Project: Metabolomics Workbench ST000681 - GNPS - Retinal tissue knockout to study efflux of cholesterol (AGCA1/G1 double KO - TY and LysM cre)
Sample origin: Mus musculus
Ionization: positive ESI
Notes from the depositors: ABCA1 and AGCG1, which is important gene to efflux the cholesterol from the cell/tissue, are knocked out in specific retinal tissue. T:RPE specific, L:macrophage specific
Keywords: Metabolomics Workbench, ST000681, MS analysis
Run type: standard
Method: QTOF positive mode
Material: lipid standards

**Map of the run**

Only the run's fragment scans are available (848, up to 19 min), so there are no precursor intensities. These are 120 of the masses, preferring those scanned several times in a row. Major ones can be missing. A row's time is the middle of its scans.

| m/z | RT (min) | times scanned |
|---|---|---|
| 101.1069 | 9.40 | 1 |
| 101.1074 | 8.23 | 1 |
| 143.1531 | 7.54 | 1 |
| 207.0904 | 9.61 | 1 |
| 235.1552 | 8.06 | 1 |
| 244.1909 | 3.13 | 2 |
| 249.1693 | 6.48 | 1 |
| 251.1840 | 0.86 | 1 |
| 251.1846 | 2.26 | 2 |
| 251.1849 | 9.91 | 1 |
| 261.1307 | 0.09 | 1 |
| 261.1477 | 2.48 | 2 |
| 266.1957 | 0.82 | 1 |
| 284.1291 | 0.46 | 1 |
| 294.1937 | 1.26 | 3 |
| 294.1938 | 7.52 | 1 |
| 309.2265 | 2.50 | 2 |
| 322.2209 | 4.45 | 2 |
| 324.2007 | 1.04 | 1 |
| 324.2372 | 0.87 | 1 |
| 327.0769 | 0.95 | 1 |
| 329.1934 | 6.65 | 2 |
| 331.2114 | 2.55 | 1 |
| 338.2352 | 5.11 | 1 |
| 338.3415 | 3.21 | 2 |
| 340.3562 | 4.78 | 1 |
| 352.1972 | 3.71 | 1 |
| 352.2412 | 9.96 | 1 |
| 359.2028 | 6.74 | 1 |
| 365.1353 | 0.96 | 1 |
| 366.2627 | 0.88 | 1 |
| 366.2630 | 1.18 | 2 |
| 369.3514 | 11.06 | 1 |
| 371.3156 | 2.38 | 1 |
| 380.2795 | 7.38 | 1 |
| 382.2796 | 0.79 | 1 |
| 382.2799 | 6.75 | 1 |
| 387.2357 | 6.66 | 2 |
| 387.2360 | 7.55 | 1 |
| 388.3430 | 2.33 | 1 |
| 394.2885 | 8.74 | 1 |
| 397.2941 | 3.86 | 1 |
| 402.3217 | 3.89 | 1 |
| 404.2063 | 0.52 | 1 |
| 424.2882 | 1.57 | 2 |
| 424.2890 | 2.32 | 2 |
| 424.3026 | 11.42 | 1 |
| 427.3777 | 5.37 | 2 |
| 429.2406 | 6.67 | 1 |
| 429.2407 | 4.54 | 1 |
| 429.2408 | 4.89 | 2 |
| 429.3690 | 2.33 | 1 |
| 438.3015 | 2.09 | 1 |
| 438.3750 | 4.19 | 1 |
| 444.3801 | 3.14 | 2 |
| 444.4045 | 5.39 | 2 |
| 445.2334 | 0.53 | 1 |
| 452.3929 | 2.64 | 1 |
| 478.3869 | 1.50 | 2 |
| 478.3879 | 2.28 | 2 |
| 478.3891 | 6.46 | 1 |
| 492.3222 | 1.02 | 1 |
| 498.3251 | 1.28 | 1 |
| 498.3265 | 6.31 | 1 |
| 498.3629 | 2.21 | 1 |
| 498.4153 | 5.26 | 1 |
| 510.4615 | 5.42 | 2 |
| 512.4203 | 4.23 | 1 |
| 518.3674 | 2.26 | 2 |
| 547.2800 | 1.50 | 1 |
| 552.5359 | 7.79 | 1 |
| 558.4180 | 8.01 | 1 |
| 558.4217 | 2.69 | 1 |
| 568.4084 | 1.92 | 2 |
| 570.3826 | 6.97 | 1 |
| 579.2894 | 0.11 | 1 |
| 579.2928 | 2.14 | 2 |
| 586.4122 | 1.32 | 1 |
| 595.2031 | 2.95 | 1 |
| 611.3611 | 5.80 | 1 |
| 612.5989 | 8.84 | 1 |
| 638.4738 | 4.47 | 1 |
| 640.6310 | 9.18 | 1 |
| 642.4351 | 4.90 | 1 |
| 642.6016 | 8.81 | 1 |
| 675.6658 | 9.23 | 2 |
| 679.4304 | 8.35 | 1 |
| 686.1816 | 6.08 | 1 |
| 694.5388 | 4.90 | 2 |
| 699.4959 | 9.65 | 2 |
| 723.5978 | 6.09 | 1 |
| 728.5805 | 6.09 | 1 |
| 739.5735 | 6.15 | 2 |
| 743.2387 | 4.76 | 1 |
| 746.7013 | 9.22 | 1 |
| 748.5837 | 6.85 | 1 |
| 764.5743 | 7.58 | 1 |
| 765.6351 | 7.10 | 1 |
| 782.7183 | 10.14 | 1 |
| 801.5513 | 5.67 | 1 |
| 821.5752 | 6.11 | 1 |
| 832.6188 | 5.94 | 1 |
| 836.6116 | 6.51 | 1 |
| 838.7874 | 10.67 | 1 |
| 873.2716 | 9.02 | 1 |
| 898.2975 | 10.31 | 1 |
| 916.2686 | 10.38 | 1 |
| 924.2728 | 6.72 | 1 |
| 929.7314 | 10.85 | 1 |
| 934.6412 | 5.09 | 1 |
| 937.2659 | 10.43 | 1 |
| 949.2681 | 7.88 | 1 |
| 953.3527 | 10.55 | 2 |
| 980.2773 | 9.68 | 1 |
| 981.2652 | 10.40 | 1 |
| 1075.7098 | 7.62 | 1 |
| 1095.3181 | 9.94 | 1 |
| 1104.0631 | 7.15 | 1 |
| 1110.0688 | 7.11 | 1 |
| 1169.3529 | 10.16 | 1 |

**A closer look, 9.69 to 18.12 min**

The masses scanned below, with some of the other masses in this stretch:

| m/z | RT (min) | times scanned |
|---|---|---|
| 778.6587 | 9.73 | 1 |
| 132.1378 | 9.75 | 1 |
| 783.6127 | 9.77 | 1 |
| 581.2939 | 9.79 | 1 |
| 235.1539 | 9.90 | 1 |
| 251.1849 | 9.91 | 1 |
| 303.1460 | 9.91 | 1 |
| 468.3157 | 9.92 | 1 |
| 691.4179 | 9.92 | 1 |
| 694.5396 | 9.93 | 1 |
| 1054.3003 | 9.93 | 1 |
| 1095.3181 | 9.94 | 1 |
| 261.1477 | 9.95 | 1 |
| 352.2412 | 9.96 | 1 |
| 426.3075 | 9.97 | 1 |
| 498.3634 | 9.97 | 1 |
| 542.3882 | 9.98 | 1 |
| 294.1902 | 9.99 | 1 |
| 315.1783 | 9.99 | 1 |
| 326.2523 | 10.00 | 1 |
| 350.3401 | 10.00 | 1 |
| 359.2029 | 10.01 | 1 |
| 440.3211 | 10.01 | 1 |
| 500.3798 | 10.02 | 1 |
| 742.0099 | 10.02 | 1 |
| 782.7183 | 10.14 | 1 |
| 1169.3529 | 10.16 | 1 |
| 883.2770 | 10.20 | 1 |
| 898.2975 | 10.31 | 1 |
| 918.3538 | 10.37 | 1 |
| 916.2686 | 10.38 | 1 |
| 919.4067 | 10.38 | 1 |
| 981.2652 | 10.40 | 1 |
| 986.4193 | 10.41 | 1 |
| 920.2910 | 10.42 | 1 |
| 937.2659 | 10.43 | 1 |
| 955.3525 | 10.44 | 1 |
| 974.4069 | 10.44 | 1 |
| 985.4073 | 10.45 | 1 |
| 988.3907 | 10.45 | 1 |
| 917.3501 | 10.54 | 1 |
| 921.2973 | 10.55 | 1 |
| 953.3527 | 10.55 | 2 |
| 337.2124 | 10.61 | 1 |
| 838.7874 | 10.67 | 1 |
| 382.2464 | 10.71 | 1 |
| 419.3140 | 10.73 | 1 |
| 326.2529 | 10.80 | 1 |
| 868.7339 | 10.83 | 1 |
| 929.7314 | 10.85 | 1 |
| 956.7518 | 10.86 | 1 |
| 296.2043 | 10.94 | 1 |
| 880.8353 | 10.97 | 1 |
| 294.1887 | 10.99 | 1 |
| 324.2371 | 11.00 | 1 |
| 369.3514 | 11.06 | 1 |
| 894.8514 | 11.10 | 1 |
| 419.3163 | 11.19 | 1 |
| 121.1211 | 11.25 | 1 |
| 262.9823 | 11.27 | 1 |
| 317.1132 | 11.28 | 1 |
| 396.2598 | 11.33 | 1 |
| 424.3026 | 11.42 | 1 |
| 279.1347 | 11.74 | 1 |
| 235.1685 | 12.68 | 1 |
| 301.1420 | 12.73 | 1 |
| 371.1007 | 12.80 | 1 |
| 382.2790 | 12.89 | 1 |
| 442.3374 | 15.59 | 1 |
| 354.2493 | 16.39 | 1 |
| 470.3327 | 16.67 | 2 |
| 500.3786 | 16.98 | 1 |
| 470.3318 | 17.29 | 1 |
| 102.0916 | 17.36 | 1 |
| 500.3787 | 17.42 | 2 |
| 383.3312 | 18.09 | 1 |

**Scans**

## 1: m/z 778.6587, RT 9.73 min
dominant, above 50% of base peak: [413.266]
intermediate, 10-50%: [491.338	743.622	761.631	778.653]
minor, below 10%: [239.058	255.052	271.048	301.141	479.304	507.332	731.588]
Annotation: Mass differences fit NH3 to 761.631, H2O + NH3 to 743.622.

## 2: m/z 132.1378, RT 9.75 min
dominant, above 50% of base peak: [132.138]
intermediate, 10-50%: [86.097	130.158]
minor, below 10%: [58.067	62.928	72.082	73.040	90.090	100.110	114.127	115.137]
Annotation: Likely formula C7H17NO ([M+H]+, ion C7H18NO+). Estimated probability 0.84. Class: Organonitrogen compounds. This scan alone may not settle the call.
Peaks:
- 86.097: C5H12N+ loss of C2H6O
- 114.127: C7H16N+ loss of H2O
- 132.138: precursor

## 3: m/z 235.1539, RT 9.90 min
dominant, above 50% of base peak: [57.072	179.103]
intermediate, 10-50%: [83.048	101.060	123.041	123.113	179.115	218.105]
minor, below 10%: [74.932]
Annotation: Tentative composition C11H23O5+. The call may need more than this one scan.

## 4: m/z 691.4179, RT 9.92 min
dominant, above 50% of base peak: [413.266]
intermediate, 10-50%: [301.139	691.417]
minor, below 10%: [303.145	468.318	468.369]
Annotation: Tentative composition C40H60NaO8+. Estimated probability 0.84.
Peaks:
- 301.139: C16H22NaO4+
- 691.417: precursor

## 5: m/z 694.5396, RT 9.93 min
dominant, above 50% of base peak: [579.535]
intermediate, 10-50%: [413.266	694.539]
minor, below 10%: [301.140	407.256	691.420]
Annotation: Ion formula C37H77NO8P+; adduct and structure open.

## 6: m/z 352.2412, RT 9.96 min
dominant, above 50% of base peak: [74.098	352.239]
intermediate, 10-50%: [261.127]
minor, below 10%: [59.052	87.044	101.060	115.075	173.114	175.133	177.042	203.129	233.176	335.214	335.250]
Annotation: By mass alone: 115.075 C6H11O2+, 87.044 C4H7O2+.

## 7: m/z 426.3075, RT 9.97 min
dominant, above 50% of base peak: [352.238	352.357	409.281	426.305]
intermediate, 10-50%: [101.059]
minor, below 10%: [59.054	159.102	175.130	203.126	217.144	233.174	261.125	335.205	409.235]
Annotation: Mass differences fit NH3 to 409.281. By mass alone: 159.102 C8H15O3+.

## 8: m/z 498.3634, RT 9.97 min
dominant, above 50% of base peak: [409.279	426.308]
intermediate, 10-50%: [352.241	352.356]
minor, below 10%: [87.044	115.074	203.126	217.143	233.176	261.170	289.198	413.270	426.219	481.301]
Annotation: Tentative composition C24H52NO9+. The call may need more than this one scan.

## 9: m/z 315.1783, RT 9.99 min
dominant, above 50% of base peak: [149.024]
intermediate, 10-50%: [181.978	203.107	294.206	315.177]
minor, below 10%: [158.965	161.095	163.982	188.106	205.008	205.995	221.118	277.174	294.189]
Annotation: Tentative composition C14H28NaO6+.

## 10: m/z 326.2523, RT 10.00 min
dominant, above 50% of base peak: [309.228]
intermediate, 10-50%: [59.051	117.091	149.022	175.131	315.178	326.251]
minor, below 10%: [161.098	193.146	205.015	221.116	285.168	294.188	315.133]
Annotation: By mass alone: 117.091 C6H13O2+.

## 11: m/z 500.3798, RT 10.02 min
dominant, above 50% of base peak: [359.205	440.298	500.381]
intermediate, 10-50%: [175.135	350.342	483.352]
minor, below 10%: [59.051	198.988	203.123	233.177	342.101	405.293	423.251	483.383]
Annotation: Tentative composition C24H54NO9+. The call may need more than this one scan. Estimated probability 0.69.
Peaks:
- 175.135: C12H17N+•
- 350.342: C23H44NO+
- 483.352: C24H51O9+ loss of NH3
- 500.381: precursor

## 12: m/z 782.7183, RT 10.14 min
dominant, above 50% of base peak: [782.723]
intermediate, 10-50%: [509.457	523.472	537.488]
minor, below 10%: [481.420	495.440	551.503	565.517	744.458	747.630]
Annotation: Ion formula C48H96NO6+; adduct and structure open. Estimated probability 1.00. Class: Glycerolipids.
Peaks:
- 495.440: C31H59O4+
- 509.457: C32H61O4+
- 523.472: C33H63O4+
- 537.488: C34H65O4+
- 551.503: C35H67O4+
- 565.517: C36H69O4+
- 782.723: precursor

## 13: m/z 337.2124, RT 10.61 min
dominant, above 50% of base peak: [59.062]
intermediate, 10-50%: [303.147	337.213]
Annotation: Tentative composition C18H29N2O4+. Much of the strong signal is not assigned to this ion.

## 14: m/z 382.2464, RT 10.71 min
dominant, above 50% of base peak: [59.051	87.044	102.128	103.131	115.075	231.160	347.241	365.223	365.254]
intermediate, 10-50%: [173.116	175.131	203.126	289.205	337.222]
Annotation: By mass alone: 102.128 C6H16N+, 87.044 C4H7O2+.

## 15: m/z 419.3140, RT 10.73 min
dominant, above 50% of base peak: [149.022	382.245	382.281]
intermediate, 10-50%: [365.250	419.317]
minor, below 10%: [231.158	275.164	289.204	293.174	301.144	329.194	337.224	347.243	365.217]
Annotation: Ion formula C26H43O4+; adduct and structure open. This scan alone may not settle the call. Much of the strong signal is not assigned to this ion.

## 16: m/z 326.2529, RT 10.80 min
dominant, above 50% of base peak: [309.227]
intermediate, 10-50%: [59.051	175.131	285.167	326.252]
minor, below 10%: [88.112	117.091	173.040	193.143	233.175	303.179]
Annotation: Likely formula C15H32O6 ([M+NH4]+, ion C15H36NO6+). Estimated probability 0.83.
Peaks:
- 117.091: C6H13O2+
- 309.227: C15H33O6+ loss of NH3
- 326.252: precursor
Structure candidates for C15H32O6 [M+NH4]+, most likely first:
- OCCCOCCCOCCCOCCCOCCCO, p=0.18
- PPG (5), CC(O)COC(C)COC(C)COC(C)COC(C)CO, p=0.10
- CC(O)COCC(C)OC(C)COCC(C)OC(C)CO, p=0.07
- something else, p=0.65

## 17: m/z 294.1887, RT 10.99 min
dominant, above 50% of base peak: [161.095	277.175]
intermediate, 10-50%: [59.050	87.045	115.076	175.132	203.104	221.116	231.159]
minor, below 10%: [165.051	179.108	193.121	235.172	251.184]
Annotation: By mass alone: 87.045 C4H7O2+.

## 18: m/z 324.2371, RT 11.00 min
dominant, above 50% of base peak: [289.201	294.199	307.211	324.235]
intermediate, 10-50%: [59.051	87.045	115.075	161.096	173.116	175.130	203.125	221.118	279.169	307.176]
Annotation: Mass differences fit NH3 to 307.211. By mass alone: 87.045 C4H7O2+.

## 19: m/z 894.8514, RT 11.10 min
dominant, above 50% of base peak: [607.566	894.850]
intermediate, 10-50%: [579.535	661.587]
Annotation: Likely formula C56H108O6 ([M+NH4]+, ion C56H112NO6+). Estimated probability 1.00. Class: Glycerolipids.
Peaks:
- 579.535: C37H71O4+
- 607.566: C39H75O4+
- 894.850: precursor

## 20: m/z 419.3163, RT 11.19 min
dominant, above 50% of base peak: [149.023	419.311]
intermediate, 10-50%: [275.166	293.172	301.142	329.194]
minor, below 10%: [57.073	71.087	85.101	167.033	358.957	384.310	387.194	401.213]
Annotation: Tentative formulas, best first: C26H43O4+, score 0.34.

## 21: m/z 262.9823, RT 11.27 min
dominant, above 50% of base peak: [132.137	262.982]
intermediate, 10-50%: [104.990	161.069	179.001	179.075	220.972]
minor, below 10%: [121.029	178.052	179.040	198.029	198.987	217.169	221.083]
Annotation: Mass differences fit C2H2O to 220.972.

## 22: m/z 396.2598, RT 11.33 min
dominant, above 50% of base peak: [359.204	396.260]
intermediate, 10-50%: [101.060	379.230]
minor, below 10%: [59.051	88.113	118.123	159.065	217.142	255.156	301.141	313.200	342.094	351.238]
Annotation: Tentative formulas, best first: C18H38NO8+, score 0.54. The first would be C18H34O8 as [M+NH4]+. If C18H38NO8+: peaks explained: 379.230 C18H35O8+, 351.238 C17H35O7+, 313.200 C17H29O5+, 217.142 C11H21O4+, 101.060 C5H9O2+.

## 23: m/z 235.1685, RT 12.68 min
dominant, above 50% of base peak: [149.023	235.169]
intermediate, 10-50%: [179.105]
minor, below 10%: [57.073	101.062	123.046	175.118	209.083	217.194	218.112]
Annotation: Likely formula C15H22O2 ([M+H]+, ion C15H23O2+).

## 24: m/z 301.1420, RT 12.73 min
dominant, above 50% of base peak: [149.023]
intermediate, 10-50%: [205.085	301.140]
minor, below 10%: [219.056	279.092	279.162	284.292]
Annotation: Likely formula C16H22O4 ([M+Na]+, ion C16H22NaO4+). Estimated probability 0.99. Class: Benzene and substituted derivatives.
Peaks:
- 149.023: C8H5O3+ loss of C8H17NaO
- 205.085: C12H13O3+ loss of C4H9NaO
- 301.140: precursor
Structure candidates for C16H22O4 [M+Na]+, most likely first:
- Dibutyl terephthalate, CCCCOC(=O)c1ccc(C(=O)OCCCC)cc1, p=0.25
- Dibutyl phthalate, CCCCOC(=O)c1ccccc1C(=O)OCCCC, p=0.25
- dibutyl benzene-1,3-dicarboxylate, CCCCOC(=O)c1cccc(C(=O)OCCCC)c1, p=0.06
- bis(2-methylpropyl) benzene-1,4-dicarboxylate, CC(C)COC(=O)c1ccc(C(=O)OCC(C)C)cc1, p=0.03
- something else, p=0.41

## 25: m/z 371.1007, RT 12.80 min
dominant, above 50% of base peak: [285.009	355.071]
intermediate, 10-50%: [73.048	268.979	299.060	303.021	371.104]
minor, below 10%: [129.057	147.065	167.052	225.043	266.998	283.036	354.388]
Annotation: Likely siloxane background ion. Estimated probability 0.95.

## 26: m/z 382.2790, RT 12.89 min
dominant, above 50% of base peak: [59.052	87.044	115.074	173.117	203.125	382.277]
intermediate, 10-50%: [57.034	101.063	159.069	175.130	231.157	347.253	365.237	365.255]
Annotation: By mass alone: 87.044 C4H7O2+, 57.034 C3H5O+.

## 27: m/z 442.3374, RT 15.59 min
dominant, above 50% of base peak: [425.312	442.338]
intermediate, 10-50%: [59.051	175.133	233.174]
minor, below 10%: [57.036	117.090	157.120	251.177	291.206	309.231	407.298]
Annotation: Likely PPG (7), CC(O)COC(C)COC(C)COC(C)COC(C)COC(C)COC(C)CO or a close isomer (C21H44O8, [M+NH4]+). Estimated probability 0.76. Class: Organooxygen compounds.
Peaks:
- 117.090: C6H13O2+
- 175.133: C9H19O3+
- 233.174: C12H25O4+
- 425.312: C21H45O8+ loss of NH3
- 442.338: precursor
Structure candidates for C21H44O8 [M+NH4]+, most likely first:
- PPG (7), CC(O)COC(C)COC(C)COC(C)COC(C)COC(C)COC(C)CO, p=0.20
- CC(O)COCC(C)OCC(C)OCC(C)OCC(C)OCC(C)OCC(C)O, p=0.07
- OCCCOCCCOCCCOCCCOCCCOCCCOCCCO, p=0.06
- something else, p=0.67

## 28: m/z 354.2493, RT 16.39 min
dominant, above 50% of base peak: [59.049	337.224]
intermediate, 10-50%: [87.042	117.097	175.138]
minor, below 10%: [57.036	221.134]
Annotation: Tentative composition C16H36NO7+. The call may need more than this one scan.

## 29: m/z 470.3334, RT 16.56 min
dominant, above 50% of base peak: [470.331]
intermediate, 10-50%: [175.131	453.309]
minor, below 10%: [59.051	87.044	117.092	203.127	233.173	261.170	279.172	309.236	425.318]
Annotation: By mass alone: 87.044 C4H7O2+. Tentative formulas, best first: C26H45N3NaO3+, score 0.11.

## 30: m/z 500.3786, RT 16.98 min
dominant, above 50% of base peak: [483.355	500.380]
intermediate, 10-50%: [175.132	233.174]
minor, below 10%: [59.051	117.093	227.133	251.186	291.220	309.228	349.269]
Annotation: Tentative composition C24H54NO9+. This scan alone may not settle the call.

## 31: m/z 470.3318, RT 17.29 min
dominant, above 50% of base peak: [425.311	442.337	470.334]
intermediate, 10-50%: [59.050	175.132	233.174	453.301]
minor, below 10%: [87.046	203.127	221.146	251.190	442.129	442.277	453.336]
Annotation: Mass differences fit CO to 442.337, CH3NO to 425.311.

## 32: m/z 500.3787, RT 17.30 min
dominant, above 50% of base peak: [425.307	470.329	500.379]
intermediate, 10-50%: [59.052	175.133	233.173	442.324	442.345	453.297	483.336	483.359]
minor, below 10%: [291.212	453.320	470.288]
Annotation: Tentative composition C24H54NO9+. This scan alone may not settle the call.

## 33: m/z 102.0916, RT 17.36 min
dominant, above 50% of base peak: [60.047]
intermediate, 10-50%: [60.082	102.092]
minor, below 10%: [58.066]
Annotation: Tentative composition C5H12NO+. Much of the strong signal is not assigned to this ion.

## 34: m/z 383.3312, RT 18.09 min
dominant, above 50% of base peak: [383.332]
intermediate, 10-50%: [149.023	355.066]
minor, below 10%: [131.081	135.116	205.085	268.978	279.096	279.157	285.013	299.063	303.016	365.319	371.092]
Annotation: Mass differences fit H2O to 365.319. By mass alone: 135.116 C10H15+.

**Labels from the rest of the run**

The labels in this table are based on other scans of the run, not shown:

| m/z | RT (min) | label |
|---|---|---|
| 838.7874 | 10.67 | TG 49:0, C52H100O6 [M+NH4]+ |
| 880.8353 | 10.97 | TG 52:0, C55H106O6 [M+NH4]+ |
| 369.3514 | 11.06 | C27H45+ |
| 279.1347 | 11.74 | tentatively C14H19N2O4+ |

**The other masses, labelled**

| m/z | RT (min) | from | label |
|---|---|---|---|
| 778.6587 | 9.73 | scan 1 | unassigned |
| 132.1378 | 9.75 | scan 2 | probably C7H17NO [M+H]+ |
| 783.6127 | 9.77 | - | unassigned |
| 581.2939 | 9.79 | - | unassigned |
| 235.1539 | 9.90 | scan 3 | tentatively C11H23O5+ |
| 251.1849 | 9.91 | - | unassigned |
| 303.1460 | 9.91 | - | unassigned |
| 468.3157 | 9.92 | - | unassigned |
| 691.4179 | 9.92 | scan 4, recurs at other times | tentatively C40H60NaO8+ (perhaps background, or a peak's tail) |
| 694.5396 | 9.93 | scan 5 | probably C37H77NO8P+ |
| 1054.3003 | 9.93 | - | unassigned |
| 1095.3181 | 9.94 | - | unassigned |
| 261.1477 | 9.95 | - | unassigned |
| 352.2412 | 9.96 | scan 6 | unassigned |
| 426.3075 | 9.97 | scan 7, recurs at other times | unassigned (perhaps background, or a peak's tail) |
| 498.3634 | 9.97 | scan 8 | tentatively C24H52NO9+ |
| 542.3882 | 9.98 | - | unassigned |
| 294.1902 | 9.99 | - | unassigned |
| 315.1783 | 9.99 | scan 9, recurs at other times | tentatively C14H28NaO6+ (perhaps background, or a peak's tail) |
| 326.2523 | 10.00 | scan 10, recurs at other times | unassigned (perhaps background, or a peak's tail) |
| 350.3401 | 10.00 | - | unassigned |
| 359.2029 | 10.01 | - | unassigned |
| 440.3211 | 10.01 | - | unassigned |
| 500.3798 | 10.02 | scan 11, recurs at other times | tentatively C24H54NO9+ (perhaps background, or a peak's tail) |
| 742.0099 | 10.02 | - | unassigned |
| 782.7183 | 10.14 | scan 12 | C48H96NO6+ |
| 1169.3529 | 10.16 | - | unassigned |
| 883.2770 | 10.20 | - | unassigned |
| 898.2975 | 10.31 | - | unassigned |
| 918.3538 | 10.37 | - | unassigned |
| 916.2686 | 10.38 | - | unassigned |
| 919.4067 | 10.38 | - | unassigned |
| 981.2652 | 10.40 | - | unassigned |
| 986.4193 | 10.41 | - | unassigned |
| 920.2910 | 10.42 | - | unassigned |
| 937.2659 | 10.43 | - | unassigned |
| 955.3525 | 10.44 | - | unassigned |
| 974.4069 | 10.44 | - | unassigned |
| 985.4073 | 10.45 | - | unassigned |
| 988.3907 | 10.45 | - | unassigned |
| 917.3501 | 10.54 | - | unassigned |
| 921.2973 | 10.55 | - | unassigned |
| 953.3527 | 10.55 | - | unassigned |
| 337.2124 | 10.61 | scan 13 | tentatively C18H29N2O4+ (the spectrum may be mixed) |
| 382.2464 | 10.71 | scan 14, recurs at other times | unassigned (perhaps background, or a peak's tail) |
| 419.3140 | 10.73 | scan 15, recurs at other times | probably C26H43O4+ (the spectrum may be mixed) (perhaps background, or a peak's tail) |
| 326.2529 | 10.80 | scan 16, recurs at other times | probably C15H32O6 [M+NH4]+ (perhaps background, or a peak's tail) |
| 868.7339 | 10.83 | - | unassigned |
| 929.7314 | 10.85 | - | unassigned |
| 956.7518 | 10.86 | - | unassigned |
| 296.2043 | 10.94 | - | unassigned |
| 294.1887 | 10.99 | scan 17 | unassigned |
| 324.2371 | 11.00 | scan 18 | unassigned |
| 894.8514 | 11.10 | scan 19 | probably C56H108O6 [M+NH4]+ |
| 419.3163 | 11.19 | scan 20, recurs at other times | unassigned (perhaps background, or a peak's tail) |
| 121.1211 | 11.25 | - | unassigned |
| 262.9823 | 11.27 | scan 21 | unassigned |
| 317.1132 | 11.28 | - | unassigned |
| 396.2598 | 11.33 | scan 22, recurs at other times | unassigned (perhaps background, or a peak's tail) |
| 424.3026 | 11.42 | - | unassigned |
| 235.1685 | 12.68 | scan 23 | probably C15H22O2 [M+H]+ |
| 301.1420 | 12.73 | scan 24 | probably C16H22O4 [M+Na]+ |
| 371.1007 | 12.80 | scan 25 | probably a siloxane background ion |
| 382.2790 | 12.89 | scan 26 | unassigned |
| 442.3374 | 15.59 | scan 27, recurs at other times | likely PPG (7) or an isomer, C21H44O8 [M+NH4]+, usually a lab contaminant (perhaps background, or a peak's tail) |
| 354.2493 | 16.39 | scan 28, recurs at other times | tentatively C16H36NO7+ (perhaps background, or a peak's tail) |
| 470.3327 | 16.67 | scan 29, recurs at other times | unassigned (perhaps background, or a peak's tail) |
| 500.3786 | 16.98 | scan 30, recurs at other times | tentatively C24H54NO9+ (perhaps background, or a peak's tail) |
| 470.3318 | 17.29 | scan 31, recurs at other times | unassigned (perhaps background, or a peak's tail) |
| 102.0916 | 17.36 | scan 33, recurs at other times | tentatively C5H12NO+ (the spectrum may be mixed) (perhaps background, or a peak's tail) |
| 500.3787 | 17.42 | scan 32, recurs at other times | tentatively C24H54NO9+ (perhaps background, or a peak's tail) |
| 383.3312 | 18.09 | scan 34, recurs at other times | unassigned (perhaps background, or a peak's tail) |